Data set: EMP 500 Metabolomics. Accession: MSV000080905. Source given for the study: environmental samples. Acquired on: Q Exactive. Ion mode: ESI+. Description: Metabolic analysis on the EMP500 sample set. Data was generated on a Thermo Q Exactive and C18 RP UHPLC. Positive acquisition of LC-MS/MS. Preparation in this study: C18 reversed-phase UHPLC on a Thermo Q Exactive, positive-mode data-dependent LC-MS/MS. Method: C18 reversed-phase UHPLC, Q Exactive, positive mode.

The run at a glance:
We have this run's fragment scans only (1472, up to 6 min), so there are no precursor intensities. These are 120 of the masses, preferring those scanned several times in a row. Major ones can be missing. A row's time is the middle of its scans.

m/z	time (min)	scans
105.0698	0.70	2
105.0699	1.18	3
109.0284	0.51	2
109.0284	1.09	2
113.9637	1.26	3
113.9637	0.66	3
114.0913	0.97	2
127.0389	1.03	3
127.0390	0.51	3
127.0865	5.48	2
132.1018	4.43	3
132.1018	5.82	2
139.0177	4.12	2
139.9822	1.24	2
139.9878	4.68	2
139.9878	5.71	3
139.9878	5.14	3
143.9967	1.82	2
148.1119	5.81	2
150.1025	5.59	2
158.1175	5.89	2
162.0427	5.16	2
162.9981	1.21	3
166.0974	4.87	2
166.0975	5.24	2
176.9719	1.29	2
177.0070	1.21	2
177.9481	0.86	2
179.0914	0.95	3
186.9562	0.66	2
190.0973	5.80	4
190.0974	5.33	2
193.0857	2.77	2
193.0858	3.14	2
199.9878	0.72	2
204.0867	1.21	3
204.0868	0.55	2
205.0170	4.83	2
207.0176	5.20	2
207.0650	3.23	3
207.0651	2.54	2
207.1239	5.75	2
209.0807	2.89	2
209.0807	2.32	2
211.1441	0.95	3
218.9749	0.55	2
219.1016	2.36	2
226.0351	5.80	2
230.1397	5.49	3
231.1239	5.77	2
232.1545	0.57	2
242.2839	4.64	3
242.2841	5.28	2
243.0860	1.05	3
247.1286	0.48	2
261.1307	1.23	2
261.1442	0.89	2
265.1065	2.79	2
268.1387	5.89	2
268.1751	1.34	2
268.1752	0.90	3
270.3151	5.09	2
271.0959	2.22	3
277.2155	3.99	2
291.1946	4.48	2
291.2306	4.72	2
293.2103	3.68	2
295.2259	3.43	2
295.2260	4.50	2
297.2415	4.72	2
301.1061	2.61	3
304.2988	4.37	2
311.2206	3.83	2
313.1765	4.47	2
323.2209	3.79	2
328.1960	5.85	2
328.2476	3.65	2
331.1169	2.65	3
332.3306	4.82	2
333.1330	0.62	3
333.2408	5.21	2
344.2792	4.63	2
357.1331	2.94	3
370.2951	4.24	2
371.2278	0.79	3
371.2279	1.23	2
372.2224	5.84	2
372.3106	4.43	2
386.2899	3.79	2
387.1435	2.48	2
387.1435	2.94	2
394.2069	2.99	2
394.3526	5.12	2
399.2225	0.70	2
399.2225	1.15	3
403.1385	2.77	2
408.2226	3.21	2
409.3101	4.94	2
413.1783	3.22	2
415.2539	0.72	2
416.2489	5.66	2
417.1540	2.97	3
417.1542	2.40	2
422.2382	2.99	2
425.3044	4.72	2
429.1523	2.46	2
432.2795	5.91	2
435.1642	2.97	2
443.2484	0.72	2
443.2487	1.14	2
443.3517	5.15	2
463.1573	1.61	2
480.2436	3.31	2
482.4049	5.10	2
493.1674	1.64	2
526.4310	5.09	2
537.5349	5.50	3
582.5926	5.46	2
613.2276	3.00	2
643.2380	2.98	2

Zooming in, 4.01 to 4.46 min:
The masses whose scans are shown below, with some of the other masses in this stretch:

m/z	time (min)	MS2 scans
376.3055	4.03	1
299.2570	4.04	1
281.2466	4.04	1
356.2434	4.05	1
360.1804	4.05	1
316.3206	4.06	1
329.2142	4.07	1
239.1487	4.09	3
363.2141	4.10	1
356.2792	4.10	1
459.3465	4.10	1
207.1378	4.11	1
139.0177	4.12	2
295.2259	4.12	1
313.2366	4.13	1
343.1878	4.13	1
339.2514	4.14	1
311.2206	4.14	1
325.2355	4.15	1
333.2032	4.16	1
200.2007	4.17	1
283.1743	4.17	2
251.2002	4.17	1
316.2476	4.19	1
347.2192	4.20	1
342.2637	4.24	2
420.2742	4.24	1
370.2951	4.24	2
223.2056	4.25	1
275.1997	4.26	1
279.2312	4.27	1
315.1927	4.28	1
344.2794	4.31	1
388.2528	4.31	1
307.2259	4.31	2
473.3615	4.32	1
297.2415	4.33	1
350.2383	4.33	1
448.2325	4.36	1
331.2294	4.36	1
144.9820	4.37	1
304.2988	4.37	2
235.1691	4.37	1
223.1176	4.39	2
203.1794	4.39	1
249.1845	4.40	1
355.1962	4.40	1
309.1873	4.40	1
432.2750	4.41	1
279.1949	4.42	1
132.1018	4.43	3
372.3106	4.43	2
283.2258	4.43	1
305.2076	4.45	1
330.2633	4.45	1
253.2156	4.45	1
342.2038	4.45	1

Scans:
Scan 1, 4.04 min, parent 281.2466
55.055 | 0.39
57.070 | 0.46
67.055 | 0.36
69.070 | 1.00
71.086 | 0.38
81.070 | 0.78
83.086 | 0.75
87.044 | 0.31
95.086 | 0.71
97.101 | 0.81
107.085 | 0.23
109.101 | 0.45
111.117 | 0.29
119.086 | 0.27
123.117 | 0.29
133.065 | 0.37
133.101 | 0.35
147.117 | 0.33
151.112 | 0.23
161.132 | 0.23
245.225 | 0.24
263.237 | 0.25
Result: Ion formula C18H33O2+; adduct and structure open. Estimated probability 1.00. Likely class: Fatty Acyls.
Peak assignments:
m/z 55.055 C4H7+
m/z 57.070 C4H9+
m/z 67.055 C5H7+
m/z 69.070 C5H9+
m/z 71.086 C5H11+
m/z 81.070 C6H9+
m/z 83.086 C6H11+
m/z 87.044 C4H7O2+
m/z 95.086 C7H11+
m/z 97.101 C7H13+
m/z 107.085 C8H11+
m/z 109.101 C8H13+
m/z 111.117 C8H15+
m/z 119.086 C9H11+
m/z 123.117 C9H15+
m/z 133.101 C10H13+
m/z 147.117 C11H15+
m/z 151.112 C10H15O+
m/z 245.225 C18H29+
m/z 263.237 C18H31O+

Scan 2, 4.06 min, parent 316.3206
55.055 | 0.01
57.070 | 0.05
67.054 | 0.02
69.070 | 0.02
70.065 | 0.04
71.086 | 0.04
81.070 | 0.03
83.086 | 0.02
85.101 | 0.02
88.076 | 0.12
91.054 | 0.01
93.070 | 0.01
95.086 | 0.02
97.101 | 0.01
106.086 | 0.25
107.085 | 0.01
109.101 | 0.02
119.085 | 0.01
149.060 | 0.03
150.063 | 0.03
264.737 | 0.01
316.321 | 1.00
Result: Ion formula C19H42NO2+; adduct and structure open. Estimated probability 1.00. Likely class: Fatty Acyls.
Peak assignments:
m/z 57.070 C4H9+
m/z 67.054 C5H7+
m/z 69.070 C5H9+
m/z 71.086 C5H11+
m/z 81.070 C6H9+
m/z 83.086 C6H11+
m/z 85.101 C6H13+
m/z 95.086 C7H11+
m/z 109.101 C8H13+
m/z 316.321 precursor

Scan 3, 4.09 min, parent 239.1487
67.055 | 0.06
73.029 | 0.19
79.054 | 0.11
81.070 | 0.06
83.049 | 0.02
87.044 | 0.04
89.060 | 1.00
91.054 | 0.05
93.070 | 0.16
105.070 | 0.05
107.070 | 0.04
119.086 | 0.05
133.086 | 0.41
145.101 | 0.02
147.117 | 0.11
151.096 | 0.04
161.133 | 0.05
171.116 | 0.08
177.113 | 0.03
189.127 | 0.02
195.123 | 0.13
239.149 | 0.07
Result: Ion formula C10H23O6+; adduct and structure open. Estimated probability 1.00. Likely class: Organooxygen compounds. May be an in-source fragment.
Peak assignments:
m/z 67.055 C5H7+
m/z 73.029 C3H5O2+
m/z 79.054 C6H7+
m/z 81.070 C6H9+
m/z 87.044 C4H7O2+
m/z 89.060 C4H9O2+
m/z 91.054 C7H7+
m/z 93.070 C7H9+
m/z 105.070 C8H9+
m/z 107.070 C4H11O3+
m/z 119.086 C9H11+
m/z 133.086 C6H13O3+
m/z 151.096 C6H15O4+
m/z 195.123 C8H19O5+
m/z 239.149 precursor

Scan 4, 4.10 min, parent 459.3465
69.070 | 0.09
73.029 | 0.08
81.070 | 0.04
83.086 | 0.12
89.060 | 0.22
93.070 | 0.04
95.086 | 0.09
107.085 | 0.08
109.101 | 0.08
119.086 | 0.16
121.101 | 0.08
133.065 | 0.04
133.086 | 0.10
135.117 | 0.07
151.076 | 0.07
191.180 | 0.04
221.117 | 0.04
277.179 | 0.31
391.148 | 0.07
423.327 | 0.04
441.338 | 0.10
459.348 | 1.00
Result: Ion formula probably C29H47O4+. Estimated probability 0.59.
Peak assignments:
m/z 69.070 C5H9+
m/z 73.029 C3H5O2+
m/z 81.070 C6H9+
m/z 83.086 C6H11+
m/z 93.070 C7H9+
m/z 95.086 C7H11+
m/z 107.085 C8H11+
m/z 109.101 C8H13+
m/z 119.086 C9H11+
m/z 121.101 C9H13+
m/z 133.065 C9H9O+
m/z 135.117 C10H15+
m/z 151.076 C9H11O2+
m/z 191.180 C14H23+
m/z 221.117 C13H17O3+
m/z 277.179 C17H25O3+
m/z 423.327 C29H43O2+
m/z 441.338 C29H45O3+
m/z 459.348 precursor

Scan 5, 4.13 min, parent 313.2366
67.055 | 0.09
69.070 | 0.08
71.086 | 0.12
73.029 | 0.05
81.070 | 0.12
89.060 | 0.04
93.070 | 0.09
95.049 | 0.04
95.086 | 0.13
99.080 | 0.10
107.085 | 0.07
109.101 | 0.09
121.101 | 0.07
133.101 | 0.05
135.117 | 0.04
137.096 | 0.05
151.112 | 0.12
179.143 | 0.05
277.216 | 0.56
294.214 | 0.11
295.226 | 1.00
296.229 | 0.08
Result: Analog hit: FA 18:2;O3 | [M+H-H2O]+ | delta +2.0157 | +H2. Ion formula C18H33O4+. The formula is firmer than the structure.
Peak assignments:
m/z 67.055 C5H7+
m/z 69.070 C5H9+
m/z 71.086 C5H11+
m/z 81.070 C6H9+
m/z 93.070 C7H9+
m/z 95.049 C6H7O+
m/z 95.086 C7H11+
m/z 99.080 C6H11O+
m/z 107.085 C8H11+
m/z 109.101 C8H13+
m/z 121.101 C9H13+
m/z 133.101 C10H13+
m/z 135.117 C10H15+
m/z 137.096 C9H13O+
m/z 151.112 C10H15O+
m/z 179.143 C12H19O+
m/z 277.216 C18H29O2+
m/z 295.226 C18H31O3+

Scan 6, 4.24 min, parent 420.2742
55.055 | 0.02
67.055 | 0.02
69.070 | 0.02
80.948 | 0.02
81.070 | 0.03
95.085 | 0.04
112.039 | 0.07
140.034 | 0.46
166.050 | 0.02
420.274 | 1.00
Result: Ion formula C24H38NO5+; adduct and structure open. Estimated probability 0.95.
Peak assignments:
m/z 67.055 C5H7+
m/z 69.070 C5H9+
m/z 81.070 C6H9+
m/z 95.085 C7H11+
m/z 112.039 C5H6NO2+
m/z 140.034 C6H6NO3+
m/z 420.274 precursor

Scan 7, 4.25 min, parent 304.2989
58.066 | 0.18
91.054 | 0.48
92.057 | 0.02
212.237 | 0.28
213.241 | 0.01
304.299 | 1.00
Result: [M]+ of C21H38N: Benzododecinium, CCCCCCCCCCCC[N+](C)(C)Cc1ccccc1, or an isomer much like it. Estimated probability 0.97. Likely class: Benzene and substituted derivatives.
Peak assignments:
m/z 58.066 C3H8N+
m/z 91.054 C7H7+
m/z 212.237 C14H30N+
m/z 304.299 precursor

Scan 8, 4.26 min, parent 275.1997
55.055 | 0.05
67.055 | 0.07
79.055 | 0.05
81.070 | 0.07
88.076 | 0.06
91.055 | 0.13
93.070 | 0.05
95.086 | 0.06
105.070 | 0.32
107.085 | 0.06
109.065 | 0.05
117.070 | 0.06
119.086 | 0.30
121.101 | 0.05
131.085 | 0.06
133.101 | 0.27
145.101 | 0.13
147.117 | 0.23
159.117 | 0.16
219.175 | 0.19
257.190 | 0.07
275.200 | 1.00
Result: Ion formula C18H27O2+; adduct and structure open. Estimated probability 1.00. Likely class: Fatty Acyls.
Peak assignments:
m/z 55.055 C4H7+
m/z 67.055 C5H7+
m/z 79.055 C6H7+
m/z 81.070 C6H9+
m/z 91.055 C7H7+
m/z 93.070 C7H9+
m/z 95.086 C7H11+
m/z 105.070 C8H9+
m/z 107.085 C8H11+
m/z 109.065 C7H9O+
m/z 117.070 C9H9+
m/z 119.086 C9H11+
m/z 121.101 C9H13+
m/z 131.085 C10H11+
m/z 133.101 C10H13+
m/z 145.101 C11H13+
m/z 147.117 C11H15+
m/z 159.117 C12H15+
m/z 219.175 C15H23O+
m/z 257.190 C18H25O+
m/z 275.200 precursor

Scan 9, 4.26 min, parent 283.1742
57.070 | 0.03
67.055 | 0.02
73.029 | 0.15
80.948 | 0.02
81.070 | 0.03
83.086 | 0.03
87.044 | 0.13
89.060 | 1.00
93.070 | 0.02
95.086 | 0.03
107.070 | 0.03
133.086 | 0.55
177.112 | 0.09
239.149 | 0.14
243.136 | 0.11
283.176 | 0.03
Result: Formula C12H26O7, ion [M+H]+. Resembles Hexaethylene glycol (O(CCO)CCOCCOCCOCCOCCO) but not peak for peak; possibly an isomer. Compound class: Organic oxygen compounds > Organooxygen compounds.
Peak assignments:
m/z 87.044 C4H7O2+
m/z 89.060 C4H9O2+
m/z 133.086 C6H13O3+
m/z 177.112 C8H17O4+
m/z 239.149 C10H23O6+
m/z 283.176 precursor

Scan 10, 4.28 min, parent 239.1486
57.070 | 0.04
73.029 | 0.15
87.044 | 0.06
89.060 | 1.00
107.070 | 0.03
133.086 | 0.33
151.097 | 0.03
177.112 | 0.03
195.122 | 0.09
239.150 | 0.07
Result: Ion formula C10H23O6+; adduct and structure open. Estimated probability 1.00. Likely class: Organooxygen compounds. May be an in-source fragment.
Peak assignments:
m/z 57.070 C4H9+
m/z 73.029 C3H5O2+
m/z 87.044 C4H7O2+
m/z 89.060 C4H9O2+
m/z 133.086 C6H13O3+
m/z 195.122 C8H19O5+
m/z 239.150 precursor

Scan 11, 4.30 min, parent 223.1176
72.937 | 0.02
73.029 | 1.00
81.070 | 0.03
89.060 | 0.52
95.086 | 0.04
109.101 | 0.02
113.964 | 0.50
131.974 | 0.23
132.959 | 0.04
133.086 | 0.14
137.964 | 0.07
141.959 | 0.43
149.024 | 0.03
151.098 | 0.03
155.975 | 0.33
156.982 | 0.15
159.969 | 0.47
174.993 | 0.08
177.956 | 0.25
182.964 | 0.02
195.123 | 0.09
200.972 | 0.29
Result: [M+H]+ of C9H18O6, probably 2-[2-[2-(2-hydroxyethoxy)ethoxy]ethoxy]ethyl formate, O=COCCOCCOCCOCCO. Some main peaks are unassigned, so the spectrum may be mixed.

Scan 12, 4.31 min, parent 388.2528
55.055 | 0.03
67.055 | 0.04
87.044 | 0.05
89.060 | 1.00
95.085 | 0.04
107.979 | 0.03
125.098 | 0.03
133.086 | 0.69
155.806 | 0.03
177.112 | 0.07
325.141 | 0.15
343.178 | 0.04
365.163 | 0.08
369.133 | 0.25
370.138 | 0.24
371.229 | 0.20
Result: [M+NH4]+ of C16H34O9, probably Octaethylene glycol, OCCOCCOCCOCCOCCOCCOCCOCCO. Estimated probability 0.81.
Structure candidates for C16H34O9 [M+NH4]+, most likely first:
Octaethylene glycol, OCCOCCOCCOCCOCCOCCOCCOCCO, p=0.81
none of these, p=0.19
Peak assignments:
m/z 87.044 C4H7O2+
m/z 89.060 C4H9O2+ (*CCOCCO)
m/z 133.086 C6H13O3+ (*CCOCCOCCO)
m/z 177.112 C8H17O4+ (*CCOCCOCCOCCO)
m/z 371.229 C16H35O9+

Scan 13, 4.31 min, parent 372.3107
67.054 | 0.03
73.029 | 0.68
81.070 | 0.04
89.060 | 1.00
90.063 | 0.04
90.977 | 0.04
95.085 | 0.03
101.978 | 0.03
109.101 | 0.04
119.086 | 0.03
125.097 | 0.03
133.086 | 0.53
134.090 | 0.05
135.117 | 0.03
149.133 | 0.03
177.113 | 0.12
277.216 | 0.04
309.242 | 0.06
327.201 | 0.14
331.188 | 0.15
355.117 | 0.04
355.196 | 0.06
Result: Likely formula C21H38O4 ([M+NH4]+, ion C21H42NO4+). Estimated probability 0.91.
Peak assignments:
m/z 73.029 C3H5O2+
m/z 81.070 C6H9+
m/z 109.101 C8H13+
m/z 277.216 C18H29O2+
m/z 309.242 C19H33O3+

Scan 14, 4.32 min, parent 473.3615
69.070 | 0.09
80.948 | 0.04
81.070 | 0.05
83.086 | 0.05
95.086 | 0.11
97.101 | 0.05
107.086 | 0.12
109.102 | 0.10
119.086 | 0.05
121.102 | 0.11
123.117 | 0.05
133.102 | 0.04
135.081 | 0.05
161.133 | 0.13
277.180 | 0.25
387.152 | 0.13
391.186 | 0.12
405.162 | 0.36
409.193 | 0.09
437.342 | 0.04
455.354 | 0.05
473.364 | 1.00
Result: Likely formula C30H48O4 ([M+H]+, ion C30H49O4+). Estimated probability 0.84.
Peak assignments:
m/z 69.070 C5H9+
m/z 81.070 C6H9+
m/z 83.086 C6H11+
m/z 95.086 C7H11+
m/z 97.101 C7H13+
m/z 107.086 C8H11+
m/z 109.102 C8H13+
m/z 119.086 C9H11+
m/z 121.102 C9H13+
m/z 123.117 C9H15+
m/z 133.102 C10H13+
m/z 135.081 C9H11O+
m/z 161.133 C12H17+
m/z 277.180 C17H25O3+
m/z 437.342 C30H45O2+
m/z 455.354 C30H47O3+
m/z 473.364 precursor

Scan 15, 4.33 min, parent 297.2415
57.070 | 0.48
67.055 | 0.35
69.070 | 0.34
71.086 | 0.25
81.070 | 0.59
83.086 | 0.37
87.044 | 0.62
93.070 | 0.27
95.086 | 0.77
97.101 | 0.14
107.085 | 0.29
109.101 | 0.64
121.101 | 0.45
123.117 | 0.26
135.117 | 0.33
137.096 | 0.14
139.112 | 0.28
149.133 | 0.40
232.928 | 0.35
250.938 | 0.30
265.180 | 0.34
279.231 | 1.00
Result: Ion formula C18H33O3+; adduct and structure open. Estimated probability 0.95.
Peak assignments:
m/z 57.070 C4H9+
m/z 67.055 C5H7+
m/z 69.070 C5H9+
m/z 71.086 C5H11+
m/z 81.070 C6H9+
m/z 83.086 C6H11+
m/z 87.044 C4H7O2+
m/z 93.070 C7H9+
m/z 95.086 C7H11+
m/z 97.101 C7H13+
m/z 107.085 C8H11+
m/z 109.101 C8H13+
m/z 121.101 C9H13+
m/z 123.117 C9H15+
m/z 135.117 C10H15+
m/z 137.096 C9H13O+
m/z 139.112 C9H15O+
m/z 149.133 C11H17+
m/z 279.231 C18H31O2+

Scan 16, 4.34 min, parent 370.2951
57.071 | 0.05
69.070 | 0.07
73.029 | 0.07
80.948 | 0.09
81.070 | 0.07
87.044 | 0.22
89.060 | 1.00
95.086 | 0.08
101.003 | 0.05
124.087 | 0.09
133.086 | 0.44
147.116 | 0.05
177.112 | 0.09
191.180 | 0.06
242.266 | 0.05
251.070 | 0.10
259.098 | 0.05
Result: Ion formula probably C21H40NO4+. Estimated probability 0.71.
Peak assignments:
m/z 57.071 C4H9+
m/z 69.070 C5H9+
m/z 73.029 C3H5O2+
m/z 81.070 C6H9+
m/z 87.044 C4H7O2+
m/z 95.086 C7H11+
m/z 147.116 C11H15+
m/z 191.180 C14H23+

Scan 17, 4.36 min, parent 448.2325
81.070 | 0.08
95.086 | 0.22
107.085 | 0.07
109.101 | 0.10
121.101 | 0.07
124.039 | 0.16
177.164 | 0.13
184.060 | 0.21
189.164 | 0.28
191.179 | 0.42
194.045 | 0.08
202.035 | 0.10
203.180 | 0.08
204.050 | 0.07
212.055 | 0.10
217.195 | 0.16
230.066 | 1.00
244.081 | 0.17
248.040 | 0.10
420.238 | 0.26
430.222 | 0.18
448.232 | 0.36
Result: Likely formula C24H33NO7 ([M+H]+, ion C24H34NO7+). Estimated probability 0.81.
Peak assignments:
m/z 81.070 C6H9+
m/z 95.086 C7H11+
m/z 107.085 C8H11+
m/z 109.101 C8H13+
m/z 121.101 C9H13+
m/z 124.039 C6H6NO2+
m/z 177.164 C13H21+
m/z 184.060 C8H10NO4+
m/z 189.164 C14H21+
m/z 191.179 C14H23+
m/z 194.045 C9H8NO4+
m/z 202.035 C7H8NO6+
m/z 203.180 C15H23+
m/z 204.050 C7H10NO6+
m/z 212.055 C9H10NO5+
m/z 217.195 C16H25+
m/z 230.066 C9H12NO6+
m/z 244.081 C10H14NO6+
m/z 420.238 C23H34NO6+
m/z 430.222 C24H32NO6+
m/z 448.232 precursor

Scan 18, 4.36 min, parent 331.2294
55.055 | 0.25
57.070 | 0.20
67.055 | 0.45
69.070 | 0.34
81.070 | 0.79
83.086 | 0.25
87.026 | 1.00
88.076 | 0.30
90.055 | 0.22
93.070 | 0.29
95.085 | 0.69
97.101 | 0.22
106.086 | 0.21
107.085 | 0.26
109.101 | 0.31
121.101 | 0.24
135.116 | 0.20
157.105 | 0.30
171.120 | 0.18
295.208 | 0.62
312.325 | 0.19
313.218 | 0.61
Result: Ion formula probably C21H31O3+. Estimated probability 0.80.
Peak assignments:
m/z 55.055 C4H7+
m/z 57.070 C4H9+
m/z 67.055 C5H7+
m/z 69.070 C5H9+
m/z 81.070 C6H9+
m/z 83.086 C6H11+
m/z 93.070 C7H9+
m/z 95.085 C7H11+
m/z 97.101 C7H13+
m/z 107.085 C8H11+
m/z 109.101 C8H13+
m/z 121.101 C9H13+
m/z 135.116 C10H15+

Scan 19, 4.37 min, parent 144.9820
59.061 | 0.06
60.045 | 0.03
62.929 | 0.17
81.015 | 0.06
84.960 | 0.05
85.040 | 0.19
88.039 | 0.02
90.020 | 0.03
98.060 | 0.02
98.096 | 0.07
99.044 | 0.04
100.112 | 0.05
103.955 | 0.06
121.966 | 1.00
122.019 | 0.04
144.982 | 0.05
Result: Reads as inorganic or metal-containing ion. This scan alone may not settle the call. Estimated probability 0.78.

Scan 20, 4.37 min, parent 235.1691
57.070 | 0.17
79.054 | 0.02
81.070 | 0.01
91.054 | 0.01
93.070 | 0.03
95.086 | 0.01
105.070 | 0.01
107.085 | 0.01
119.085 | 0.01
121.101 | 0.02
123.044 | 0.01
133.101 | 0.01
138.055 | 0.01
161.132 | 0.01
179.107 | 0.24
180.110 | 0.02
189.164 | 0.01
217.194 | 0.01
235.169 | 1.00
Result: [M+H]+ of C15H22O2, probably 3,5-Ditert-butyl-4-hydroxybenzaldehyde, CC(C)(C)c1cc(C=O)cc(C(C)(C)C)c1O. Estimated probability 0.86.
Structure candidates for C15H22O2 [M+H]+, most likely first:
3,5-Ditert-butyl-4-hydroxybenzaldehyde, CC(C)(C)c1cc(C=O)cc(C(C)(C)C)c1O, p=0.86
3,5-Di-tert-butylsalicylaldehyde, CC(C)(C)c1cc(C=O)c(O)c(C(C)(C)C)c1, p=0.06
none of these, p=0.08
Peak assignments:
m/z 57.070 C4H9+ (*C(C)(C)C)
m/z 79.054 C6H7+
m/z 93.070 C7H9+
m/z 95.086 C7H11+
m/z 107.085 C8H11+
m/z 121.101 C9H13+
m/z 179.107 C11H15O2+ (*c1cc(C=O)cc(C(C)(C)C)c1O)
m/z 235.169 precursor

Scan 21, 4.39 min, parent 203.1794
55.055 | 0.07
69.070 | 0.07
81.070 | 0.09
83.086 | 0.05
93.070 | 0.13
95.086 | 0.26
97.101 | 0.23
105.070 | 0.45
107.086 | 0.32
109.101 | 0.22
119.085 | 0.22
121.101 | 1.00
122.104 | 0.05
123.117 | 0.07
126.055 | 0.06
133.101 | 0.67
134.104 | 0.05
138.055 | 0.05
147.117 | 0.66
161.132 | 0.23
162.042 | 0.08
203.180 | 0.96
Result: Ion formula C15H23+; adduct and structure open. Estimated probability 1.00.
Peak assignments:
m/z 55.055 C4H7+
m/z 69.070 C5H9+
m/z 81.070 C6H9+
m/z 83.086 C6H11+
m/z 93.070 C7H9+
m/z 95.086 C7H11+
m/z 97.101 C7H13+
m/z 105.070 C8H9+
m/z 107.086 C8H11+
m/z 109.101 C8H13+
m/z 119.085 C9H11+
m/z 121.101 C9H13+
m/z 123.117 C9H15+
m/z 133.101 C10H13+
m/z 147.117 C11H15+
m/z 161.132 C12H17+
m/z 203.180 precursor

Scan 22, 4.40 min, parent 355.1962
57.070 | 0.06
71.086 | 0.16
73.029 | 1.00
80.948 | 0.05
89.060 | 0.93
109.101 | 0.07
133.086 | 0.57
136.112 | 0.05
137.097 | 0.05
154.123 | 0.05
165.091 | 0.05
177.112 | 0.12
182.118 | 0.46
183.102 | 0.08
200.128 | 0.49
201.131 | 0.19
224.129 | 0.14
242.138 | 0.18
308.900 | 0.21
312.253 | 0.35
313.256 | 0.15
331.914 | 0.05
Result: Likely formula C15H30O9 ([M+H]+, ion C15H31O9+). Estimated probability 0.91.
Structure candidates for C15H30O9 [M+H]+, most likely first:
O=C(O)CCOCCOCCOCCOCCOCCOCCO, p=0.18
none of these, p=0.82
Peak assignments:
m/z 57.070 C4H9+
m/z 71.086 C5H11+
m/z 73.029 C3H5O2+
m/z 89.060 C4H9O2+
m/z 109.101 C8H13+
m/z 133.086 C6H13O3+
m/z 137.097 C9H13O+
m/z 165.091 C10H13O2+
m/z 177.112 C8H17O4+
m/z 183.102 C10H15O3+

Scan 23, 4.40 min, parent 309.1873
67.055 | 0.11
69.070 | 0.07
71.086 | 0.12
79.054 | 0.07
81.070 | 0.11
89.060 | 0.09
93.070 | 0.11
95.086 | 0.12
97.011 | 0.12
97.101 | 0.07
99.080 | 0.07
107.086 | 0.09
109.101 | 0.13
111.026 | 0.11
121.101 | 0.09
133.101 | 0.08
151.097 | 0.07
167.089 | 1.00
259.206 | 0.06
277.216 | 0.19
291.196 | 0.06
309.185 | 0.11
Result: Ion formula probably C18H29O2S+. Estimated probability 0.69.
Peak assignments:
m/z 67.055 C5H7+
m/z 69.070 C5H9+
m/z 71.086 C5H11+
m/z 79.054 C6H7+
m/z 81.070 C6H9+
m/z 93.070 C7H9+
m/z 95.086 C7H11+
m/z 97.011 C5H5S+
m/z 97.101 C7H13+
m/z 99.080 C6H11O+
m/z 107.086 C8H11+
m/z 109.101 C8H13+
m/z 111.026 C6H7S+
m/z 121.101 C9H13+
m/z 133.101 C10H13+
m/z 167.089 C10H15S+
m/z 259.206 C18H27O+
m/z 277.216 C18H29O2+
m/z 309.185 precursor

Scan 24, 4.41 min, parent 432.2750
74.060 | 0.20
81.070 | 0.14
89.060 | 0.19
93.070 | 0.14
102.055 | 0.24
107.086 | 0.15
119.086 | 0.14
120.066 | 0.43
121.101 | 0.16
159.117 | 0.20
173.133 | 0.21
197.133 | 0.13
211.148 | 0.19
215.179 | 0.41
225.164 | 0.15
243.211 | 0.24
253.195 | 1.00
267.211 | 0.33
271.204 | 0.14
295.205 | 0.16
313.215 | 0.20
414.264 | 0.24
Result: Ion formula C25H38NO5+; adduct and structure open. Estimated probability 0.96.
Peak assignments:
m/z 74.060 C3H8NO+
m/z 81.070 C6H9+
m/z 93.070 C7H9+
m/z 102.055 C4H8NO2+
m/z 107.086 C8H11+
m/z 119.086 C9H11+
m/z 120.066 C4H10NO3+
m/z 121.101 C9H13+
m/z 159.117 C12H15+
m/z 173.133 C13H17+
m/z 197.133 C15H17+
m/z 211.148 C16H19+
m/z 215.179 C16H23+
m/z 225.164 C17H21+
m/z 243.211 C18H27+
m/z 253.195 C19H25+
m/z 267.211 C20H27+
m/z 271.204 C19H27O+
m/z 295.205 C21H27O+
m/z 313.215 C21H29O2+
m/z 414.264 C25H36NO4+

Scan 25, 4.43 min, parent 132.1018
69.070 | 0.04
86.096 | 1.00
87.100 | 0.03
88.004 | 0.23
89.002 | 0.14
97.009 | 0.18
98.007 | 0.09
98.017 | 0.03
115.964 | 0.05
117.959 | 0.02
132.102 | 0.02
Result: Likely formula C6H13NO2 ([M+H]+, ion C6H14NO2+). Estimated probability 1.00. Likely class: Carboxylic acids and derivatives.
Structure candidates for C6H13NO2 [M+H]+, most likely first:
Leucine, CC(C)CC(N)C(=O)O, p=0.13
Isoleucine, CCC(C)C(N)C(=O)O, p=0.06
Norleucine, CCCCC(N)C(=O)O, p=0.04
none of these, p=0.77
Peak assignments:
m/z 69.070 C5H9+
m/z 86.096 C5H12N+
m/z 132.102 precursor

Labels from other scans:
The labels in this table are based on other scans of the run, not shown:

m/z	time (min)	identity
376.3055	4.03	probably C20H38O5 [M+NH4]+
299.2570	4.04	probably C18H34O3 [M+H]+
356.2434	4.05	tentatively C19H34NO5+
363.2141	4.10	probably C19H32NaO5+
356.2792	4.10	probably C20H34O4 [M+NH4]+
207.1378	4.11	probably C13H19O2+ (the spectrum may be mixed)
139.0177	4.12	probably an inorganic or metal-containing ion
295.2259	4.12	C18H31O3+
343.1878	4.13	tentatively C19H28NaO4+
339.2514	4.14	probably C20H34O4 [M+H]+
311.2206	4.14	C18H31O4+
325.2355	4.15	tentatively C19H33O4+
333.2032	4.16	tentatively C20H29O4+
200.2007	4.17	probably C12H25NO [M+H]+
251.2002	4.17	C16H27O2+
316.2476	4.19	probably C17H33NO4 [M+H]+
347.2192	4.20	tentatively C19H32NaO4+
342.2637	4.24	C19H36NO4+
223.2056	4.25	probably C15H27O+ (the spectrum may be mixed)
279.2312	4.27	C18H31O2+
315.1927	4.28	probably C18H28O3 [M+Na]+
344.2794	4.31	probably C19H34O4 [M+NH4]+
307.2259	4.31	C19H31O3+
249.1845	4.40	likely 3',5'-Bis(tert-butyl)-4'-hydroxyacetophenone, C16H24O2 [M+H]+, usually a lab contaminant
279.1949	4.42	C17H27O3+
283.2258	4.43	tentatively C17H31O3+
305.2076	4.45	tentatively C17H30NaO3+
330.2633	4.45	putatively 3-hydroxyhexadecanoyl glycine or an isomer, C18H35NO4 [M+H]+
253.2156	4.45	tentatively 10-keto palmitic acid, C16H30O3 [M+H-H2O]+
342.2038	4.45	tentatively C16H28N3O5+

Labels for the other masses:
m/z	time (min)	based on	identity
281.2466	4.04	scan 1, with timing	probably [M+H-H2O]+ of the molecule that gives 299.2570 (C18H34O3)
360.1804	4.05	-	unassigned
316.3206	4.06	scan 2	C19H42NO2+
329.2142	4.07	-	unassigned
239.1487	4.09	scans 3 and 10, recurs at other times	C10H23O6+ (perhaps background, or a peak's tail)
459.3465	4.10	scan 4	tentatively C29H47O4+
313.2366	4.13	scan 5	C18H33O4+
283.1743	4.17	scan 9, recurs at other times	tentatively Hexaethylene glycol or an isomer, C12H26O7 [M+H]+, usually a lab contaminant (perhaps background, or a peak's tail)
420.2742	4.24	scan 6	C24H38NO5+
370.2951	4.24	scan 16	tentatively C21H40NO4+
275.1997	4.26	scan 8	C18H27O2+
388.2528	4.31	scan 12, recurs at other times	likely Octaethylene glycol, C16H34O9 [M+NH4]+, usually a lab contaminant (perhaps background, or a peak's tail)
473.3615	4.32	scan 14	probably C30H48O4 [M+H]+
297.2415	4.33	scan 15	C18H33O3+
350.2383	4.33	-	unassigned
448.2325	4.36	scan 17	probably C24H33NO7 [M+H]+
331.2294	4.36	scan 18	tentatively C21H31O3+
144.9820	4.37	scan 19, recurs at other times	probably an inorganic or metal-containing ion (perhaps background, or a peak's tail)
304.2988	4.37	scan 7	Benzododecinium or an isomer, C21H38N [M]+, usually a lab contaminant
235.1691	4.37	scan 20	likely 3,5-Ditert-butyl-4-hydroxybenzaldehyde, C15H22O2 [M+H]+, usually a lab contaminant
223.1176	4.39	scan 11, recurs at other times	likely 2-[2-[2-(2-hydroxyethoxy)ethoxy]ethoxy]ethyl formate, C9H18O6 [M+H]+ (the spectrum may be mixed), usually a lab contaminant (perhaps background, or a peak's tail)
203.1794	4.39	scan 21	C15H23+
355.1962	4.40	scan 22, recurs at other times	probably C15H30O9 [M+H]+ (perhaps background, or a peak's tail)
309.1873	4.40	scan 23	tentatively C18H29O2S+
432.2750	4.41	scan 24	C25H38NO5+
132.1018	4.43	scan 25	probably C6H13NO2 [M+H]+
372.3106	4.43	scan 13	probably C21H38O4 [M+NH4]+

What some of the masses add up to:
- At 4.04 min, 2 masses probably come from one molecule, C18H34O3: 299.2570 [M+H]+ and 281.2466 [M+H-H2O]+.